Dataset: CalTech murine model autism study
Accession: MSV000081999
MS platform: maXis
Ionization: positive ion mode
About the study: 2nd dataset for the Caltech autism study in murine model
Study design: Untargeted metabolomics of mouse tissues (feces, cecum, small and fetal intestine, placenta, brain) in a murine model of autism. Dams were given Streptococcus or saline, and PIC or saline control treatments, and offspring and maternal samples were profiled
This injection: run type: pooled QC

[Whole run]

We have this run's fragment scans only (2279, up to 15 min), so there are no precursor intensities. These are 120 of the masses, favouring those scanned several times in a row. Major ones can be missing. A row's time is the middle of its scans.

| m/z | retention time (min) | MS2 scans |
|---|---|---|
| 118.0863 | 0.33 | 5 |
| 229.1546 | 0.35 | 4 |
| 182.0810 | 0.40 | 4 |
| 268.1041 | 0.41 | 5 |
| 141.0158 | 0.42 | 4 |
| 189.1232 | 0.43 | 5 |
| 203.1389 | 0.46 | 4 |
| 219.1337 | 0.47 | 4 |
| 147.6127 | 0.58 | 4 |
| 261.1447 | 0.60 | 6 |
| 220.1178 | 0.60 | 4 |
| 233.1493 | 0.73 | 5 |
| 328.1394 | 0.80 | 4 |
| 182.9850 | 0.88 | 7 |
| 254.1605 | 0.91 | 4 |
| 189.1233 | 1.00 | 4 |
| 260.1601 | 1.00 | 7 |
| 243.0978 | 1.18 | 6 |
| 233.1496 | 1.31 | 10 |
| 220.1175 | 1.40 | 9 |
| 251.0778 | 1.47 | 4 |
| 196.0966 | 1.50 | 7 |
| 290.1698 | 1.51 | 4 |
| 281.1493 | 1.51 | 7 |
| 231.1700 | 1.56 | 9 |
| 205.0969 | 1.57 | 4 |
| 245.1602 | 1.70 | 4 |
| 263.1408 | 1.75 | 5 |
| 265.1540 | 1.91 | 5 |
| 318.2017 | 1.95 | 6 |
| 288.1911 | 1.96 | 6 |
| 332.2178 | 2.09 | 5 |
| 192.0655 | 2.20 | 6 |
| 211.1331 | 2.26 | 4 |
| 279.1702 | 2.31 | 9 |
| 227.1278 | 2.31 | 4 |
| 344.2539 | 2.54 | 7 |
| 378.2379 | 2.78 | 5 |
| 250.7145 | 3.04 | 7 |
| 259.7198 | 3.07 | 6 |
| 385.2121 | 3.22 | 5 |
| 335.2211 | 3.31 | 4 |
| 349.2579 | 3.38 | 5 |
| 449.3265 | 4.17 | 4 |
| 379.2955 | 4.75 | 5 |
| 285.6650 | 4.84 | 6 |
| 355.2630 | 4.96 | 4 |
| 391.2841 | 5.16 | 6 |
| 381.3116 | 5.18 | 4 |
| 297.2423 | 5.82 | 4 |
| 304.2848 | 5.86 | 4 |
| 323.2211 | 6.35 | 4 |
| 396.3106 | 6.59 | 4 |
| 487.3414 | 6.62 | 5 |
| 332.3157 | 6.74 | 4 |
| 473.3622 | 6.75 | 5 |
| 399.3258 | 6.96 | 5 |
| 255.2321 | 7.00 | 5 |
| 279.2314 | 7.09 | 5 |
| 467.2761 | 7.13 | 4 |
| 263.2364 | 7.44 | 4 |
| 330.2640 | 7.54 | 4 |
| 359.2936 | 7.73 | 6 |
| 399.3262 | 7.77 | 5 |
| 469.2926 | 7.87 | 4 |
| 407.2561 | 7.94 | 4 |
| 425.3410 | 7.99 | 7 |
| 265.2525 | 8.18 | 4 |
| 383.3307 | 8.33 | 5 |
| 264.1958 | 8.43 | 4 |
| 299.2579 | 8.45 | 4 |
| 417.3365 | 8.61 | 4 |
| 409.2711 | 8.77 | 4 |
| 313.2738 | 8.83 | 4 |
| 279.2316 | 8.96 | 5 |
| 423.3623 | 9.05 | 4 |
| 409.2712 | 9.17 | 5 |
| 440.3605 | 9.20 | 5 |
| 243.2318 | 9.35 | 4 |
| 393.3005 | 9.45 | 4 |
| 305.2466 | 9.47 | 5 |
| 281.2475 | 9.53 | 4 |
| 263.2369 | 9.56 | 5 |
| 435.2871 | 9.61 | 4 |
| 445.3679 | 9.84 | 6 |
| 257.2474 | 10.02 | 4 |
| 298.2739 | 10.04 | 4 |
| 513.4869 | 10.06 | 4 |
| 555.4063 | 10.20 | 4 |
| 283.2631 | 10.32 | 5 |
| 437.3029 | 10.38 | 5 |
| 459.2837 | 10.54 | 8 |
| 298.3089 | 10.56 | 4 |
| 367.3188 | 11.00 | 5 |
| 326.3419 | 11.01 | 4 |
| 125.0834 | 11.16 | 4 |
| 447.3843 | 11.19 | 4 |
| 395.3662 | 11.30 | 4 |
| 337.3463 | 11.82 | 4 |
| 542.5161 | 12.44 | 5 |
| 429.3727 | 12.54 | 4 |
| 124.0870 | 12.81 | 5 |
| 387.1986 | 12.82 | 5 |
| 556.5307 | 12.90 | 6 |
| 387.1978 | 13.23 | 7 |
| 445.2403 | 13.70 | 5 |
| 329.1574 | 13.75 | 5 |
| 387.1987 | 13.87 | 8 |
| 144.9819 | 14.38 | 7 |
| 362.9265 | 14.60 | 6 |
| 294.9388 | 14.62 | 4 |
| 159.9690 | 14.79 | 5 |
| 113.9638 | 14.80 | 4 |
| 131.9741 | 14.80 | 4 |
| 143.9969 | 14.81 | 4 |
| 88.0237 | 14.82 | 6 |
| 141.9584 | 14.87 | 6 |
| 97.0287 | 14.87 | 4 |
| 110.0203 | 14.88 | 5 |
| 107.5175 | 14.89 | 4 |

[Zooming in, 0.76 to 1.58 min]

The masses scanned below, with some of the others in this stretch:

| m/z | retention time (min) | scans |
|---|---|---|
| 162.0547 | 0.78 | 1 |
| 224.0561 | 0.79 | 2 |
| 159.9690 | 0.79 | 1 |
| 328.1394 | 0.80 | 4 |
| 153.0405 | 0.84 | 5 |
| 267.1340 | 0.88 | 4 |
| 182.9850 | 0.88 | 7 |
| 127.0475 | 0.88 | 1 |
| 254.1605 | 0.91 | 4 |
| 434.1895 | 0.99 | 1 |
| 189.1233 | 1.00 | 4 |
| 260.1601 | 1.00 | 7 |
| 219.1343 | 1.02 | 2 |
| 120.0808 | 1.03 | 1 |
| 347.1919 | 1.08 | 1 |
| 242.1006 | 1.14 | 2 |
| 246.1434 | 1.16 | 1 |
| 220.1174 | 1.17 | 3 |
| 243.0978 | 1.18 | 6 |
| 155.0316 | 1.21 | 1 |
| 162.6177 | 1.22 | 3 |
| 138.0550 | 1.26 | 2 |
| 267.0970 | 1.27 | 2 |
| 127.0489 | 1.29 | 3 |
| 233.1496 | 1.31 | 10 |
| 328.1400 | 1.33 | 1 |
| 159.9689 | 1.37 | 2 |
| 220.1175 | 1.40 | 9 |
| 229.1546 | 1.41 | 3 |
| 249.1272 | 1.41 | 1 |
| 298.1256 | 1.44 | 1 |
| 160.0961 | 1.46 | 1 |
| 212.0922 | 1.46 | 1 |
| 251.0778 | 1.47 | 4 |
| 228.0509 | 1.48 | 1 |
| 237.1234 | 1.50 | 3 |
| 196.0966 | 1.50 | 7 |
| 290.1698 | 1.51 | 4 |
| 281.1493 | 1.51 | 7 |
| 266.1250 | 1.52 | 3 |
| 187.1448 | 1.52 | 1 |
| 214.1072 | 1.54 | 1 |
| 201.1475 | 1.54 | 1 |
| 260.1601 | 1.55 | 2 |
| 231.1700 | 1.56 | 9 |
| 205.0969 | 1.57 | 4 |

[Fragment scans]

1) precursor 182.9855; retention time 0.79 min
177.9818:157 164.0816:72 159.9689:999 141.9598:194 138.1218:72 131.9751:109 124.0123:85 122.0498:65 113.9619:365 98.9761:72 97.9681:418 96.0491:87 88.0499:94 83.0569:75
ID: Likely inorganic or metal-containing ion. (p = 0.80)

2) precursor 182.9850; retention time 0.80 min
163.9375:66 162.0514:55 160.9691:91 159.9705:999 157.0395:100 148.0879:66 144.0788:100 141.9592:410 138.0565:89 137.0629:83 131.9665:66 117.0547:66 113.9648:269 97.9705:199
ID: Likely inorganic or metal-containing ion. (p = 0.80)

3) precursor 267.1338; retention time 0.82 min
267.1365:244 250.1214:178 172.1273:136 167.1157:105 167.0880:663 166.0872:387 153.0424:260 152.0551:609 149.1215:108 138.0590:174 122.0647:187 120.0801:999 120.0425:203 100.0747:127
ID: Ion formula probably C13H19N2O4+.

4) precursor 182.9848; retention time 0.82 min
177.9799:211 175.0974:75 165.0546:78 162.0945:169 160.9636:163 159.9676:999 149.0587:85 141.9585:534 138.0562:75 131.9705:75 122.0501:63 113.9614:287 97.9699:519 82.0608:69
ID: Likely inorganic or metal-containing ion. (p = 0.80)

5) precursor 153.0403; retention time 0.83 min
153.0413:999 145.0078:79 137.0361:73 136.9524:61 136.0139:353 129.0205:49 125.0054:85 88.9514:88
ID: Tentatively Oxypurinol, O=c1nc2[nH][nH]cc-2c(=O)[nH]1 (C5H4N4O2, [M+H]+).

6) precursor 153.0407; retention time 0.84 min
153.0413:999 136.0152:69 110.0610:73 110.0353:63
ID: Ion formula C5H5N4O2+; adduct and structure open.

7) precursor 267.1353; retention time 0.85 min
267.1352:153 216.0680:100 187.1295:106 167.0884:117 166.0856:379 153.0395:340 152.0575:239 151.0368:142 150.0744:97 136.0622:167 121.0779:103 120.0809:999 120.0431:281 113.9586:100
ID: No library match. Formula: undetermined. Losses from the precursor: C6H10O4 to 121.0779. Fragments with one fitting formula: 120.0809 C8H10N+.

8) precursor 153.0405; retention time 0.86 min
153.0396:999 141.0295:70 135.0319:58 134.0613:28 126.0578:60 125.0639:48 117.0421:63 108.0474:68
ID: Ion formula C5H5N4O2+; adduct and structure open. This scan alone may not settle the call.

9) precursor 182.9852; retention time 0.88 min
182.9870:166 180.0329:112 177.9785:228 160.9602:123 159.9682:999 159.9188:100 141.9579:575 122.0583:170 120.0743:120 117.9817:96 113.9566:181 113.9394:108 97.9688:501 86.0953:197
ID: Likely inorganic or metal-containing ion. (p = 0.80)

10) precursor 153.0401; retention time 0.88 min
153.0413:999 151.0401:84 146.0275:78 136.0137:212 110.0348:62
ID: Ion C5H5N4O2+, likely [M+H]+ of C5H4N4O2; structure open. (p = 0.97).
Candidates for C5H4N4O2 [M+H]+, with the chance of each: Oxypurinol, O=c1nc2[nH][nH]cc-2c(=O)[nH]1: 0.49; something else: 0.51
Peak formulas, by exact mass: 110.0348: C4H4N3O+; 153.0413: C5H5N4O2+ (precursor)

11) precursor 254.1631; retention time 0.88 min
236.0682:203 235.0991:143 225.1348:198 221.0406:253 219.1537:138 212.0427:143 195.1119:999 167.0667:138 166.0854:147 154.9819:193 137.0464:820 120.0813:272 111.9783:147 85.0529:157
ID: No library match. Formula: undetermined. Fragments with one fitting formula: 120.0813 C8H10N+.

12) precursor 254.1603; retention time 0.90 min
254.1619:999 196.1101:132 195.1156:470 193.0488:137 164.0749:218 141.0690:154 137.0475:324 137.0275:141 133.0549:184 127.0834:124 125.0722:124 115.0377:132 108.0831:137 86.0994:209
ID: Ion formula probably C11H20N5O2+. This scan alone may not settle the call.

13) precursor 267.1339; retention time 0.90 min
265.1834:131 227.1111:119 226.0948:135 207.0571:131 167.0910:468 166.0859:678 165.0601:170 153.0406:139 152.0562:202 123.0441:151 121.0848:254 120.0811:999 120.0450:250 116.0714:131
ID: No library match. Formula: undetermined. Fragments with one fitting formula: 123.0441 C7H7O2+, 120.0811 C8H10N+, 116.0714 C5H10NO2+.

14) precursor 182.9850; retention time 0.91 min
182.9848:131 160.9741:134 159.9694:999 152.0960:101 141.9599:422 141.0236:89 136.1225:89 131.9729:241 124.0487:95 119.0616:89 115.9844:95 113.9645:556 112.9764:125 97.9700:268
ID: Likely inorganic or metal-containing ion. (p = 0.80)

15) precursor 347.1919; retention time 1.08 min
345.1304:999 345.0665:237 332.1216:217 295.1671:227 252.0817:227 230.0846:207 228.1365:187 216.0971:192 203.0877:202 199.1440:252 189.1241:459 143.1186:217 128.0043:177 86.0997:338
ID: Ion formula probably C14H27N4O6+. The call may need more than this one scan. Some main peaks are unassigned, so the spectrum may be mixed.

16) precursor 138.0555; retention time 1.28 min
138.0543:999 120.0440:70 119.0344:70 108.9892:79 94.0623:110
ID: Ion formula probably C7H8NO2+.

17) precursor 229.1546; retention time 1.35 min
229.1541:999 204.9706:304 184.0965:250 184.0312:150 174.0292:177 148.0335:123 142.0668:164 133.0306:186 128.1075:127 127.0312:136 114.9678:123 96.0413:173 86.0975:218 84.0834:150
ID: Ion formula probably C11H21N2O3+. This scan alone may not settle the call.

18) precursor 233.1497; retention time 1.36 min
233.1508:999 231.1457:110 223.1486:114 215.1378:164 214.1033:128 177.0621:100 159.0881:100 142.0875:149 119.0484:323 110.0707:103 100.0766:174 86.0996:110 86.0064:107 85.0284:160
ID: Ion formula probably C10H21N2O4+.

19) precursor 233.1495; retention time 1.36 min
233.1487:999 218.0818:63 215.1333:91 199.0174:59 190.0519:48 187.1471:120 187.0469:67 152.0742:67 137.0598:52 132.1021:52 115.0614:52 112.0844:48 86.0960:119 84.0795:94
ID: Ion formula probably C10H21N2O4+.

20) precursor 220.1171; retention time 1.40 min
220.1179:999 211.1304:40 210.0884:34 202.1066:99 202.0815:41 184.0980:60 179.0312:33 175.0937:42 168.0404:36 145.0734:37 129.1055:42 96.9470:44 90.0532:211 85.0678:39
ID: Ion formula probably C9H18NO5+.

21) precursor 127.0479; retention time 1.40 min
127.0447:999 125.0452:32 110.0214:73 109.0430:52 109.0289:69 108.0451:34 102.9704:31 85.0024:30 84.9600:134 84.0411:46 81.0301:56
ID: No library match. Formula: undetermined. Losses from the precursor: NH3 to 110.0214, HNCO to 84.0411.

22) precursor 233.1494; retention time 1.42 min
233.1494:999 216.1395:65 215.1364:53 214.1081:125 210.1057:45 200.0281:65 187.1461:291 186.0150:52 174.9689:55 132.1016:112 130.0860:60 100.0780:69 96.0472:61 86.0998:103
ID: Ion formula probably C10H21N2O4+.

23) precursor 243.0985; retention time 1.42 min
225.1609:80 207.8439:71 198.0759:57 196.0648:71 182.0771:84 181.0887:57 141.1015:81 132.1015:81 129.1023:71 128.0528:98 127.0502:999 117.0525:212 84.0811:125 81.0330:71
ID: Ion C10H15N2O5+, likely [M+H]+ of C10H14N2O5; structure open. (p = 0.85). Class: Pyrimidine nucleosides. This scan alone may not settle the call.
Candidates for C10H14N2O5 [M+H]+, with the chance of each: Thymidine, Cc1cn(C2CC(O)C(CO)O2)c(=O)[nH]c1=O: 0.29; Cc1cn(C2OCC(O)C2CO)c(=O)nc1O: 0.03; something else: 0.68
Peak formulas, by exact mass: 81.0330: C5H5O+; 84.0811: C5H10N+; 127.0502: C5H7N2O2+; 129.1023: C6H13N2O+; 141.1015: C7H13N2O+; 198.0759: C9H12NO4+

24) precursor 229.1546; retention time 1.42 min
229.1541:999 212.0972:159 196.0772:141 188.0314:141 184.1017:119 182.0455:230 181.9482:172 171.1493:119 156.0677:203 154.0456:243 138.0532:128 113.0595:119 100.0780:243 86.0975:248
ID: Ion formula C11H21N2O3+; adduct and structure open. This scan alone may not settle the call.

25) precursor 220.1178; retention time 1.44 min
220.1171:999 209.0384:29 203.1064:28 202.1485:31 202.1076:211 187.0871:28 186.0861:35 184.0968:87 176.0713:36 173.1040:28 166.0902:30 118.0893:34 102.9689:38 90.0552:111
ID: Ion formula C9H18NO5+; adduct and structure open.

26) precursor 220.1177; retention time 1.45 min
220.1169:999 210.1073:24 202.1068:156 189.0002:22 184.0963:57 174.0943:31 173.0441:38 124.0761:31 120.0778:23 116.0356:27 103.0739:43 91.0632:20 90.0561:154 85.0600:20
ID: Tentatively pantothenic acid, CC(C)(CO)C(O)C(=O)NCCC(=O)O (C9H17NO5, [M+H]+).

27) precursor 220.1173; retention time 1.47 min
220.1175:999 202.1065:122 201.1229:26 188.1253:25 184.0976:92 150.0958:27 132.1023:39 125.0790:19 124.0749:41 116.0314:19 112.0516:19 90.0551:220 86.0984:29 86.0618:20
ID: Tentatively pantothenic acid, CC(C)(CO)C(O)C(=O)NCCC(=O)O (C9H17NO5, [M+H]+). (p = 0.57).
Candidates for C9H17NO5 [M+H]+, with the chance of each: pantothenic acid, CC(C)(CO)C(O)C(=O)NCCC(=O)O: 0.57; something else: 0.43
Peak formulas, by exact mass: 90.0551: C3H8NO2+; 124.0749: C7H10NO+; 132.1023: C6H14NO2+; 184.0976: C9H14NO3+; 202.1065: C9H16NO4+; 220.1175: C9H18NO5+ (precursor)

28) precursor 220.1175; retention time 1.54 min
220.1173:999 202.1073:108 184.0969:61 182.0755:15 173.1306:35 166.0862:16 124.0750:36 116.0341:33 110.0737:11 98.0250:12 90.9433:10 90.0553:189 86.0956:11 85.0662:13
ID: [M+H]+ of C9H17NO5, probably pantothenic acid, CC(C)(CO)C(O)C(=O)NCCC(=O)O. (p = 0.86). Class: Organooxygen compounds. This scan alone may not settle the call.
Candidates for C9H17NO5 [M+H]+, with the chance of each: pantothenic acid, CC(C)(CO)C(O)C(=O)NCCC(=O)O: 0.86; something else: 0.14
Peak formulas, by exact mass: 86.0956: C5H12N+; 90.0553: C3H8NO2+; 116.0341: C4H6NO3+; 124.0750: C7H10NO+; 166.0862: C9H12NO2+; 184.0969: C9H14NO3+; 202.1073: C9H16NO4+; 220.1173: C9H18NO5+ (precursor)

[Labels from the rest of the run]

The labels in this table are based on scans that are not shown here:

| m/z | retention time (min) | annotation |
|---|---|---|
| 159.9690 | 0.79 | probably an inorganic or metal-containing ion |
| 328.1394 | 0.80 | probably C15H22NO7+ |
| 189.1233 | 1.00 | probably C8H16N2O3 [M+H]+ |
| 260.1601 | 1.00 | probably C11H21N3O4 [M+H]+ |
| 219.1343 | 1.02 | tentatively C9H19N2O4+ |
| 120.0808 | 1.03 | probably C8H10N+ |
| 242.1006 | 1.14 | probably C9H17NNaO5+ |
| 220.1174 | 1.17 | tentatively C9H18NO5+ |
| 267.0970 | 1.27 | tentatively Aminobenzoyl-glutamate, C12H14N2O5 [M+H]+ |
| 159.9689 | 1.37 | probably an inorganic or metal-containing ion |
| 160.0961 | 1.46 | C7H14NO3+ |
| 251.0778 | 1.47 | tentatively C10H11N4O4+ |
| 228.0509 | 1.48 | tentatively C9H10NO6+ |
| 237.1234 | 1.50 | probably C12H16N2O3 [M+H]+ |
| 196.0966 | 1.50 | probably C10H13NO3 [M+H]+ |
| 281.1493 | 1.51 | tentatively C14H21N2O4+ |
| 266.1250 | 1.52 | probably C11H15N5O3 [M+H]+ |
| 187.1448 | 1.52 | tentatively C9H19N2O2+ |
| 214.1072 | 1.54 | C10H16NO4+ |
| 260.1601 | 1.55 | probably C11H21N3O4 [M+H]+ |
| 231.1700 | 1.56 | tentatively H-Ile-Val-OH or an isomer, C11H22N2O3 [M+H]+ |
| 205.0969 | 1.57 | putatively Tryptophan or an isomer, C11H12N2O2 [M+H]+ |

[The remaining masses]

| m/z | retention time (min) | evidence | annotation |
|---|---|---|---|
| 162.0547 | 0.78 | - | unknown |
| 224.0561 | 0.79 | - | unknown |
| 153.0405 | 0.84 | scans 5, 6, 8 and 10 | tentatively Oxypurinol, C5H4N4O2 [M+H]+ |
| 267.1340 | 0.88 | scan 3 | tentatively C13H19N2O4+ |
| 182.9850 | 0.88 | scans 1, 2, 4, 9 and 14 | probably an inorganic or metal-containing ion |
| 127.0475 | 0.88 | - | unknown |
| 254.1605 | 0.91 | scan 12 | tentatively C11H20N5O2+ |
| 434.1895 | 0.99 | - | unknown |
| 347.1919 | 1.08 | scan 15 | tentatively C14H27N4O6+ (the spectrum may be mixed) |
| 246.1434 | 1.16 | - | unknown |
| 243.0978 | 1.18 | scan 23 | probably C10H14N2O5 [M+H]+ |
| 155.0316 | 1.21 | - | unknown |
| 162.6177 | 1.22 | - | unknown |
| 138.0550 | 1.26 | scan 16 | tentatively C7H8NO2+ |
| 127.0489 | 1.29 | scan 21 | unknown |
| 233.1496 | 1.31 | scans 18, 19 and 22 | tentatively C10H21N2O4+ |
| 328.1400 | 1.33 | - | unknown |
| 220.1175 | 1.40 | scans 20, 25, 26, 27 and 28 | likely pantothenic acid, C9H17NO5 [M+H]+ |
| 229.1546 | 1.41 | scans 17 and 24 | tentatively C11H21N2O3+ |
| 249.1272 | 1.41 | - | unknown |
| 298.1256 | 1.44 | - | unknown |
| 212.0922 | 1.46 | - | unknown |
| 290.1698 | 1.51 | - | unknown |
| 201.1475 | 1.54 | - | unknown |